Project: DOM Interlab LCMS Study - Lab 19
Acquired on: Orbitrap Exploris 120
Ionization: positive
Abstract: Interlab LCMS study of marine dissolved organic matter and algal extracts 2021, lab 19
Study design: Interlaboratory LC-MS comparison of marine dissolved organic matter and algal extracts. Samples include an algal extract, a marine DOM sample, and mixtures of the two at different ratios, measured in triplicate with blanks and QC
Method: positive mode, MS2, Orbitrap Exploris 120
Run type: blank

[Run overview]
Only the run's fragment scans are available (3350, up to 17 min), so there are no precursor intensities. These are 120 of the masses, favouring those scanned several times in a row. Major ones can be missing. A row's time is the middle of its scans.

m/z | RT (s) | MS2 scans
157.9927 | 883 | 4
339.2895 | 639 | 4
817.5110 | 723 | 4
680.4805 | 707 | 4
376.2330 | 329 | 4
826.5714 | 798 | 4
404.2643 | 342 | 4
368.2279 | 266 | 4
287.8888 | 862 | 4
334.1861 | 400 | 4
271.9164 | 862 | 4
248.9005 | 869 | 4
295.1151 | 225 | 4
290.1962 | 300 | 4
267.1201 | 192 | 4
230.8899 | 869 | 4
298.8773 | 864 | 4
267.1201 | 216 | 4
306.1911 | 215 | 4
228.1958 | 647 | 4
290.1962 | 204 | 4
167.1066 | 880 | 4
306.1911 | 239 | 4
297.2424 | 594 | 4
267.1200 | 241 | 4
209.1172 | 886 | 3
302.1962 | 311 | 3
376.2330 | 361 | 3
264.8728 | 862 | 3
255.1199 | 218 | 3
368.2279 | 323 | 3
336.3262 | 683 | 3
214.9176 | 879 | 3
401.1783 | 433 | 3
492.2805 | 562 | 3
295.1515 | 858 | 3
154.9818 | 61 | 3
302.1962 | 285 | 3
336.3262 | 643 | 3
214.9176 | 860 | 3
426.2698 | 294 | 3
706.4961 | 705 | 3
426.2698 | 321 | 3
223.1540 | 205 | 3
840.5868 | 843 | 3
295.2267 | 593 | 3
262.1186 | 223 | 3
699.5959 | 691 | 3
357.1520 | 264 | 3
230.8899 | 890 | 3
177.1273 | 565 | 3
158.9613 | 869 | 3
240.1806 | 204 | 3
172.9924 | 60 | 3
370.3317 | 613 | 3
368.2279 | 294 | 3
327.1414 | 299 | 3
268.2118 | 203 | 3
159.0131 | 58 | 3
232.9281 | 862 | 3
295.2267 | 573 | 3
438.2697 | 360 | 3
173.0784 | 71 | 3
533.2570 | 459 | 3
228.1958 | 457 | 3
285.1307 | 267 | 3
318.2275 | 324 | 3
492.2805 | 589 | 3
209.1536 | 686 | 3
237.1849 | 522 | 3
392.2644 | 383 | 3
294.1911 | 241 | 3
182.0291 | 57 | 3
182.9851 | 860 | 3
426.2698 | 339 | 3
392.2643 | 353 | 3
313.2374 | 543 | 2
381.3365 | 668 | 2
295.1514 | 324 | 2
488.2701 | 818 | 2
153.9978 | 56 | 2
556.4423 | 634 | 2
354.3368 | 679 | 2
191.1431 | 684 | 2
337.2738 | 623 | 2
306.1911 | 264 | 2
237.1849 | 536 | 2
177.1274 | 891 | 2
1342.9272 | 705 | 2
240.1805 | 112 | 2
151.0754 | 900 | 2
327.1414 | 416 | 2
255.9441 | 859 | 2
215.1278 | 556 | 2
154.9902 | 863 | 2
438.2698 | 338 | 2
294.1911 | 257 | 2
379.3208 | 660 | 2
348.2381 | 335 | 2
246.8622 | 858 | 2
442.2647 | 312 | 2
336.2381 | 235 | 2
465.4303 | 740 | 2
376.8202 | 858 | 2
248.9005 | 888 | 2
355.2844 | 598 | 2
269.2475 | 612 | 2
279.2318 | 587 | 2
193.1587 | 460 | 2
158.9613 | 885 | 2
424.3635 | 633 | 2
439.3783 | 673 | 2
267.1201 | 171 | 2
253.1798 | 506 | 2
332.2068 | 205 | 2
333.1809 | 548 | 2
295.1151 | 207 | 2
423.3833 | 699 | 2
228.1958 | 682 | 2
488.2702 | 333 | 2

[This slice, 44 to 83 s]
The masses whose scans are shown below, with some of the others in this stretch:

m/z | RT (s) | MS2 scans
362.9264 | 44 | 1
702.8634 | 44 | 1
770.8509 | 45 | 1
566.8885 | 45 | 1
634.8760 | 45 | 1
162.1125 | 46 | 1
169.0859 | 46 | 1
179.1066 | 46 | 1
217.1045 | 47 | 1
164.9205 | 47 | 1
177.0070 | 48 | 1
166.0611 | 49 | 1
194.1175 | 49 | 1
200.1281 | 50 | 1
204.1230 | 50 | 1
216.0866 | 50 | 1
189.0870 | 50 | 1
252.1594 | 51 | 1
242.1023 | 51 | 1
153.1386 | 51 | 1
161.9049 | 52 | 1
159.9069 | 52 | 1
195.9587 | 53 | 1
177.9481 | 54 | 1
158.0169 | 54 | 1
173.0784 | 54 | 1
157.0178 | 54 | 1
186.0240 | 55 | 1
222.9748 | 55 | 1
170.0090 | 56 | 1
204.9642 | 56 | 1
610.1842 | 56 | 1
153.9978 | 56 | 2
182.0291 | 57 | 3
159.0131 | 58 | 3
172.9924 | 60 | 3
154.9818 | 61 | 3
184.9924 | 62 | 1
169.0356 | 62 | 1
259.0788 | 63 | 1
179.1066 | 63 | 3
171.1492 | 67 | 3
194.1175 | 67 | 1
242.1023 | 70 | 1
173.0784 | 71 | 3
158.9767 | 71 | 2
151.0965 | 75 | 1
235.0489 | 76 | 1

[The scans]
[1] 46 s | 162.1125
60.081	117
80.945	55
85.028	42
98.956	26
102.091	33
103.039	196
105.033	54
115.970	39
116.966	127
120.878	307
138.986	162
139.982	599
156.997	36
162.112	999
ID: The ion is C7H16NO3+.

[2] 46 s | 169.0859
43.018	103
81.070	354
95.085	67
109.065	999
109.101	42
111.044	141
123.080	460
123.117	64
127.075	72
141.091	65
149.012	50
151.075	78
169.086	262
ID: C9H13O3+; most likely C9H12O3 as [M+H]+. No structure assigned.
Ranked candidates for C9H12O3 [M+H]+:
- 3-methyl-2-(3-oxobutyl)-2H-furan-5-one, CC(=O)CCC1OC(=O)C=C1C, p=0.27
- 3,5-dimethyl-5-(2-oxopropyl)furan-2-one, CC(=O)CC1(C)C=C(C)C(=O)O1, p=0.14
- CC(=O)CCC1=C(C)COC1=O (in silico), p=0.05
- not listed, p=0.54
Peaks:
- 169.086 precursor
- 151.075 C9H11O2+ loss of H2O
- 141.091 C8H13O2+ loss of CO
- 127.075 C7H11O2+ loss of C2H2O
- 111.044 C6H7O2+ loss of C3H6O
- 109.065 C7H9O+ loss of C2H4O2
- 95.085 C7H11+ loss of C2H2O3
- 81.070 C6H9+ loss of C3H4O3
- 43.018 C2H3O+

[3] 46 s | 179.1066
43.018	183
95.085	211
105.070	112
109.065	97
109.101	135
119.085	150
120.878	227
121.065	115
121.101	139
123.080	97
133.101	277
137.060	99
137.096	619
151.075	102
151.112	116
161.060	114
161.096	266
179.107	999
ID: The ion is C11H15O2+. Class: Organooxygen compounds.
Peaks:
- 179.107 precursor
- 161.096 C11H13O+ loss of H2O
- 151.112 C10H15O+ loss of CO
- 151.075 C9H11O2+ loss of C2H4
- 137.060 C8H9O2+ loss of C3H6
- 133.101 C10H13+ loss of CH2O2
- 121.065 C8H9O+ loss of C3H6O
- 119.085 C9H11+ loss of C2H4O2
- 109.101 C8H13+ loss of C3H2O2
- 109.065 C7H9O+ loss of C4H6O
- 105.070 C8H9+ loss of C3H6O2
- 95.085 C7H11+ loss of C4H4O2
- 43.018 C2H3O+

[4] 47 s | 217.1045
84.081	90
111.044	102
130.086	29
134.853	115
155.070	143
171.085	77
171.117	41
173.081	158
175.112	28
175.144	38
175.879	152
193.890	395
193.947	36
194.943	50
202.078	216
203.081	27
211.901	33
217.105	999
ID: By mass alone: 173.081 C8H13O4+, 171.117 C13H15+, 84.081 C5H10N+. Possible markers: 84.081 (lysine or pipecolate immonium). No formula scored well. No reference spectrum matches.

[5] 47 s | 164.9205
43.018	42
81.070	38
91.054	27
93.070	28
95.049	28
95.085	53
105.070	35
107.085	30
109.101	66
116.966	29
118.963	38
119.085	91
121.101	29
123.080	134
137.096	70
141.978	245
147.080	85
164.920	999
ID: No formula scored well. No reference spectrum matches.

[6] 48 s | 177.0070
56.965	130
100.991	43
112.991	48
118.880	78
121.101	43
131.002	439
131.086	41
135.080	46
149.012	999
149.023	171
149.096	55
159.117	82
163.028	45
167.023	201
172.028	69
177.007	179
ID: Likely calcium adduct ion: CaC4H9O5+.

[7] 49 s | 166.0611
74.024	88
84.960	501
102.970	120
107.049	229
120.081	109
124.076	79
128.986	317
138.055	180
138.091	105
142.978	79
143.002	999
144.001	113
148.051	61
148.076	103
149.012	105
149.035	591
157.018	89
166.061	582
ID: Tentative composition C7H8N3O2+.

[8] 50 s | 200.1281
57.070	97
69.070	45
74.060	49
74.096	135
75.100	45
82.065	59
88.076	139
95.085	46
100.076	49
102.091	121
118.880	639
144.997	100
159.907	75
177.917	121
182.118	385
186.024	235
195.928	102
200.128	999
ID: Tentative composition C10H18NO3+.

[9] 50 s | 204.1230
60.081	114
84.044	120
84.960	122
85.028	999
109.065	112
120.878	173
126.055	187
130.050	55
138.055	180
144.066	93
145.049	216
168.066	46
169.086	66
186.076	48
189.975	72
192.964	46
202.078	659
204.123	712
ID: The ion is C9H18NO4+.
Peaks:
- 204.123 precursor
- 169.086 C9H13O3+ loss of H2O + NH3
- 145.049 C6H9O4+ loss of C3H9N
- 144.066 C6H10NO3+ loss of C3H8O
- 138.055 C7H8NO2+
- 130.050 C5H8NO3+ loss of C4H10O
- 126.055 C6H8NO2+
- 109.065 C7H9O+
- 85.028 C4H5O2+
- 84.044 C4H6NO+
- 60.081 C3H10N+

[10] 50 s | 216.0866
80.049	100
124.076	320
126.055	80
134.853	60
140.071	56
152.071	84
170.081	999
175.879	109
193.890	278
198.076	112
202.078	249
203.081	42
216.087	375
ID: C9H14NO5+; most likely C9H13NO5 as [M+H]+. No structure assigned. Class: Carboxylic acids and derivatives.
Peaks:
- 216.087 precursor
- 198.076 C9H12NO4+ loss of H2O
- 170.081 C8H12NO3+ loss of CH2O2
- 152.071 C8H10NO2+ loss of CH2O2 + H2O
- 140.071 C7H10NO2+ loss of C2H4O3
- 126.055 C6H8NO2+ loss of C3H6O3
- 124.076 C7H10NO+ loss of C2H4O4
- 80.049 C5H6N+

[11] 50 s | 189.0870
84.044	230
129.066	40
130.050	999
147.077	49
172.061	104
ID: [M+H]+ of Aceglutamide (C7H12N2O4); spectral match. CC(=O)NC(CCC(N)=O)C(=O)O.
Peaks:
- 172.061 C7H10NO4+ loss of NH3
- 147.077 C5H11N2O3+ loss of C2H2O
- 130.050 C5H8NO3+ loss of C2H5NO
- 129.066 C5H9N2O2+ loss of C2H4O2
- 84.044 C4H6NO+

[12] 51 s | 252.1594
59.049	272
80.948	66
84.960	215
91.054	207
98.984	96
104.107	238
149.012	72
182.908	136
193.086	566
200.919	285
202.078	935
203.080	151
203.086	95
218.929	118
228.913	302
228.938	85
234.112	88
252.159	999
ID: Tentative composition C14H22NO3+.

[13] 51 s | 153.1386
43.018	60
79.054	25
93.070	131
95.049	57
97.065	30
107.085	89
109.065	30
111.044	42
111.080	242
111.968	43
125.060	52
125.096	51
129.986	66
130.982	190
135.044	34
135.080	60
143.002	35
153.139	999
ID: Tentative composition C9H17N2+. This ion alone may not settle the call.

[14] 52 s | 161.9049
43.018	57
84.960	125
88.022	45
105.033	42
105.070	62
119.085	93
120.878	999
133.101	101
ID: No formula scored well. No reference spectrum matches.

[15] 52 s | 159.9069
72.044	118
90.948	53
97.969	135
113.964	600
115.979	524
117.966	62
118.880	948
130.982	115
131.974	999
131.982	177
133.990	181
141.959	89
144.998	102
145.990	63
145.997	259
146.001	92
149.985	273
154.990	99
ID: Likely inorganic or metal-containing ion.

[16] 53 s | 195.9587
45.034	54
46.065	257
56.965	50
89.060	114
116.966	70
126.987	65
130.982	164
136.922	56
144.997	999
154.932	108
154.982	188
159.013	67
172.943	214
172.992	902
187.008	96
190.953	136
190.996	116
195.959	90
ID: No formula scored well. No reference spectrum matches.

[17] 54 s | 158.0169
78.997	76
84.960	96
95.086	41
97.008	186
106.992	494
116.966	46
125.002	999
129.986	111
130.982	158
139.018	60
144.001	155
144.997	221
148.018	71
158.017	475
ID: Likely calcium adduct ion: CaC6H11Cl+.

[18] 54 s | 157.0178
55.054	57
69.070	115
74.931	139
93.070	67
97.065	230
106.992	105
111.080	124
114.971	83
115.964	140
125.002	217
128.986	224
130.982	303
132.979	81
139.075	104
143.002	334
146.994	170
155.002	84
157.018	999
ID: Mass differences fit C2H4 to 128.986, C3H6 to 114.971. No formula scored well. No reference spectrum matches.

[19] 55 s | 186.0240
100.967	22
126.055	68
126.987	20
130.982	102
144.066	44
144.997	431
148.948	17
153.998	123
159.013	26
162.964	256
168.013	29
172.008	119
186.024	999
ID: Likely chromium adduct ion: CrC8H10N2+.

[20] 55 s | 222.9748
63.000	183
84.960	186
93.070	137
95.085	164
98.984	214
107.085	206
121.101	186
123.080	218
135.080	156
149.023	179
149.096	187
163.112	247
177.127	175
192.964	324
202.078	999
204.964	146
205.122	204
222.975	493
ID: Mass differences fit H2O to 204.964, CH2O to 192.964. No formula scored well. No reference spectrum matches.

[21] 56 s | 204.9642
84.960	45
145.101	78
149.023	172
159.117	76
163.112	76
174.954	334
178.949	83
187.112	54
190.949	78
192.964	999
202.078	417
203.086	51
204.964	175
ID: Mass differences fit CH2O to 174.954. No formula scored well. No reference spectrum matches.

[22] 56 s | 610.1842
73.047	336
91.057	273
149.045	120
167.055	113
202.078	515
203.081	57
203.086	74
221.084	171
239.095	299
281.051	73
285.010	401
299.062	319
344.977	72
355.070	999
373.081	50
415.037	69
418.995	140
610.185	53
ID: Likely siloxane background ion.

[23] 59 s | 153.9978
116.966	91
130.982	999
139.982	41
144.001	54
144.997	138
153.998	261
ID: Likely inorganic or metal-containing ion.

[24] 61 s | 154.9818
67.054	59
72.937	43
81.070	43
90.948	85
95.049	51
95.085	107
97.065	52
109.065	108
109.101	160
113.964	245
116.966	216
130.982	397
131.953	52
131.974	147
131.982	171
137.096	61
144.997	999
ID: Likely chromium adduct ion: CrC7H5N+.

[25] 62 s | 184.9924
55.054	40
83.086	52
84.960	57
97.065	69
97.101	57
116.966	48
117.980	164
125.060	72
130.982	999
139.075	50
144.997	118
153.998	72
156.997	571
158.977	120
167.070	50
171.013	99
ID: Mass differences fit CO to 156.997. No formula scored well. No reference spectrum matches.

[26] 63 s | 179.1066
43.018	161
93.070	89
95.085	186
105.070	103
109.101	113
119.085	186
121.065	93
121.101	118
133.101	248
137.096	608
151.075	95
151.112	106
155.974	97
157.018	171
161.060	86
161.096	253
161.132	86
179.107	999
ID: The ion is C11H15O2+. Class: Organooxygen compounds.
Peaks:
- 179.107 precursor
- 161.096 C11H13O+ loss of H2O
- 151.112 C10H15O+ loss of CO
- 151.075 C9H11O2+ loss of C2H4
- 133.101 C10H13+ loss of CH2O2
- 121.065 C8H9O+ loss of C3H6O
- 119.085 C9H11+ loss of C2H4O2
- 109.101 C8H13+ loss of C3H2O2
- 105.070 C8H9+ loss of C3H6O2
- 95.085 C7H11+ loss of C4H4O2
- 93.070 C7H9+ loss of C4H6O2
- 43.018 C2H3O+

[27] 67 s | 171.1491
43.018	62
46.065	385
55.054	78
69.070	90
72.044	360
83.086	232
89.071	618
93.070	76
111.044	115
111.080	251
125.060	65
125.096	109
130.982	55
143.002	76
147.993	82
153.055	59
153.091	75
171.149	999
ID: C9H19N2O+; most likely C9H18N2O as [M+H]+. No structure assigned.
Ranked candidates for C9H18N2O [M+H]+:
- 3-Cyclohexyl-1,1-dimethylurea, CN(C)C(=O)NC1CCCCC1, p=0.36
- not listed, p=0.64
Peaks:
- 171.149 precursor
- 111.080 C7H11O+ loss of C2H8N2
- 93.070 C7H9+
- 89.071 C3H9N2O+ loss of C6H10
- 83.086 C6H11+ loss of C3H8N2O
- 72.044 C3H6NO+ loss of C6H13N
- 69.070 C5H9+
- 55.054 C4H7+
- 46.065 C2H8N+
- 43.018 C2H3O+

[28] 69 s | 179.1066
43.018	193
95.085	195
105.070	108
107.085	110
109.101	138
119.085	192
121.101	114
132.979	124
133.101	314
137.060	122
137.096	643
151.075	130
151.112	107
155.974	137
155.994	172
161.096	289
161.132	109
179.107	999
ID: The ion is C11H15O2+.
Peaks:
- 179.107 precursor
- 161.096 C11H13O+ loss of H2O
- 151.112 C10H15O+ loss of CO
- 151.075 C9H11O2+ loss of C2H4
- 137.060 C8H9O2+ loss of C3H6
- 133.101 C10H13+ loss of CH2O2
- 119.085 C9H11+ loss of C2H4O2
- 109.101 C8H13+ loss of C3H2O2
- 107.085 C8H11+ loss of C3H4O2
- 105.070 C8H9+ loss of C3H6O2
- 95.085 C7H11+ loss of C4H4O2
- 43.018 C2H3O+

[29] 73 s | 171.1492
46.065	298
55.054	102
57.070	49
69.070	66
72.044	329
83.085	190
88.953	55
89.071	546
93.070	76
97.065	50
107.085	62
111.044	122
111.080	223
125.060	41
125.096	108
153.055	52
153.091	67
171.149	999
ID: C9H19N2O+; most likely C9H18N2O as [M+H]+. No structure assigned.
Ranked candidates for C9H18N2O [M+H]+:
- 3-Cyclohexyl-1,1-dimethylurea, CN(C)C(=O)NC1CCCCC1, p=0.36
- not listed, p=0.64
Peaks:
- 171.149 precursor
- 111.080 C7H11O+ loss of C2H8N2
- 107.085 C8H11+
- 97.065 C6H9O+ loss of C3H10N2
- 93.070 C7H9+
- 89.071 C3H9N2O+ loss of C6H10
- 83.085 C6H11+ loss of C3H8N2O
- 72.044 C3H6NO+ loss of C6H13N
- 69.070 C5H9+
- 57.070 C4H9+
- 55.054 C4H7+
- 46.065 C2H8N+

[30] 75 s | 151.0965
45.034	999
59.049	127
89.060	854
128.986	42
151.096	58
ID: Likely Triethylene glycol, OCCOCCOCCO (C6H14O4, [M+H]+).
Ranked candidates for C6H14O4 [M+H]+:
- Triethylene glycol, OCCOCCOCCO, p=0.74
- not listed, p=0.26
Peaks:
- 151.096 precursor
- 89.060 C4H9O2+ from *CCOCCO
- 59.049 C3H7O+ loss of C3H8O3
- 45.034 C2H5O+

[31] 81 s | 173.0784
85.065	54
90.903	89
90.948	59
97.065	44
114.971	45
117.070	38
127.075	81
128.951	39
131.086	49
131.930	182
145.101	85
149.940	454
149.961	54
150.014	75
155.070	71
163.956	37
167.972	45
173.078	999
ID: Elutes with scan 30, and together they fit one molecule, C6H14O4, as [M+H]+ there and [M+Na]+ here. That would make the ion C6H14NaO4+.

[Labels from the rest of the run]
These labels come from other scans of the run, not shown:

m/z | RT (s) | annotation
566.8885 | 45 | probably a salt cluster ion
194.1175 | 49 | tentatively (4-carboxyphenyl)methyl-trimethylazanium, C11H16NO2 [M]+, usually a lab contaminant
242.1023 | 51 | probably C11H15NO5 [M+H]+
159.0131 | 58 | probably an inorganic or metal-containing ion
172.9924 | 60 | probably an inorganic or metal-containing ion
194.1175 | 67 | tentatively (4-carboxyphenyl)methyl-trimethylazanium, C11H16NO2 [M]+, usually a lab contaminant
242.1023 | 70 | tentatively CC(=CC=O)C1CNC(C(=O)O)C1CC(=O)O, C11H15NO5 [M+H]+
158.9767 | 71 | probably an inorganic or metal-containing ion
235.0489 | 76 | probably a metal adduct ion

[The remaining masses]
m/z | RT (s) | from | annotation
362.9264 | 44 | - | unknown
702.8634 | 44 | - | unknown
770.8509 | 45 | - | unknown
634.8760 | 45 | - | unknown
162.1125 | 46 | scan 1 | probably C7H16NO3+
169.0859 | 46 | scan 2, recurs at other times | probably C9H12O3 [M+H]+ (perhaps background, or a peak's tail)
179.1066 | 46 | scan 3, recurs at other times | C11H15O2+ (perhaps background, or a peak's tail)
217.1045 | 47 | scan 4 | unknown
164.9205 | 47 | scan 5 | unknown
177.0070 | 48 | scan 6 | probably a calcium adduct ion
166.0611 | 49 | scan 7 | tentatively C7H8N3O2+
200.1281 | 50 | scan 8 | tentatively C10H18NO3+
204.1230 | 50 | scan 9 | C9H18NO4+
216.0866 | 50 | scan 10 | probably C9H13NO5 [M+H]+
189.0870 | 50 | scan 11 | putatively Aceglutamide, C7H12N2O4 [M+H]+
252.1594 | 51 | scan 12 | tentatively C14H22NO3+
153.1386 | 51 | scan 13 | tentatively C9H17N2+
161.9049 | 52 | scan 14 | unknown
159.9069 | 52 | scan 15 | probably an inorganic or metal-containing ion
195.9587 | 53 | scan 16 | unknown
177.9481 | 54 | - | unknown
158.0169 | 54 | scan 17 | probably a calcium adduct ion
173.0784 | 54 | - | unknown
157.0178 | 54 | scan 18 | unknown
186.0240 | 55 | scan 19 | probably a chromium adduct ion
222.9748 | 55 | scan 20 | unknown
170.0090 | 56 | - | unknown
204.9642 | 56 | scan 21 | unknown
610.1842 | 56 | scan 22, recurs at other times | probably a siloxane background ion (perhaps background, or a peak's tail)
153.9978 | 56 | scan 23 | probably an inorganic or metal-containing ion
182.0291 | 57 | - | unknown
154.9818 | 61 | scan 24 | probably a chromium adduct ion
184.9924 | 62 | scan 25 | unknown
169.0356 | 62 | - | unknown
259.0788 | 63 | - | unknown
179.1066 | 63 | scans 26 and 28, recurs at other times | C11H15O2+ (perhaps background, or a peak's tail)
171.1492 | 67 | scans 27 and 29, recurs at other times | probably C9H18N2O [M+H]+ (perhaps background, or a peak's tail)
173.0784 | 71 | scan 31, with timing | probably [M+Na]+ of the molecule that gives 151.0965 (likely Triethylene glycol), usually a lab contaminant
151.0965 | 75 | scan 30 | likely Triethylene glycol, C6H14O4 [M+H]+, usually a lab contaminant

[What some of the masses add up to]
- At 75 s, 2 masses probably come from one molecule, likely Triethylene glycol (C6H14O4), usually a lab contaminant: 151.0965 [M+H]+ and 173.0784 [M+Na]+.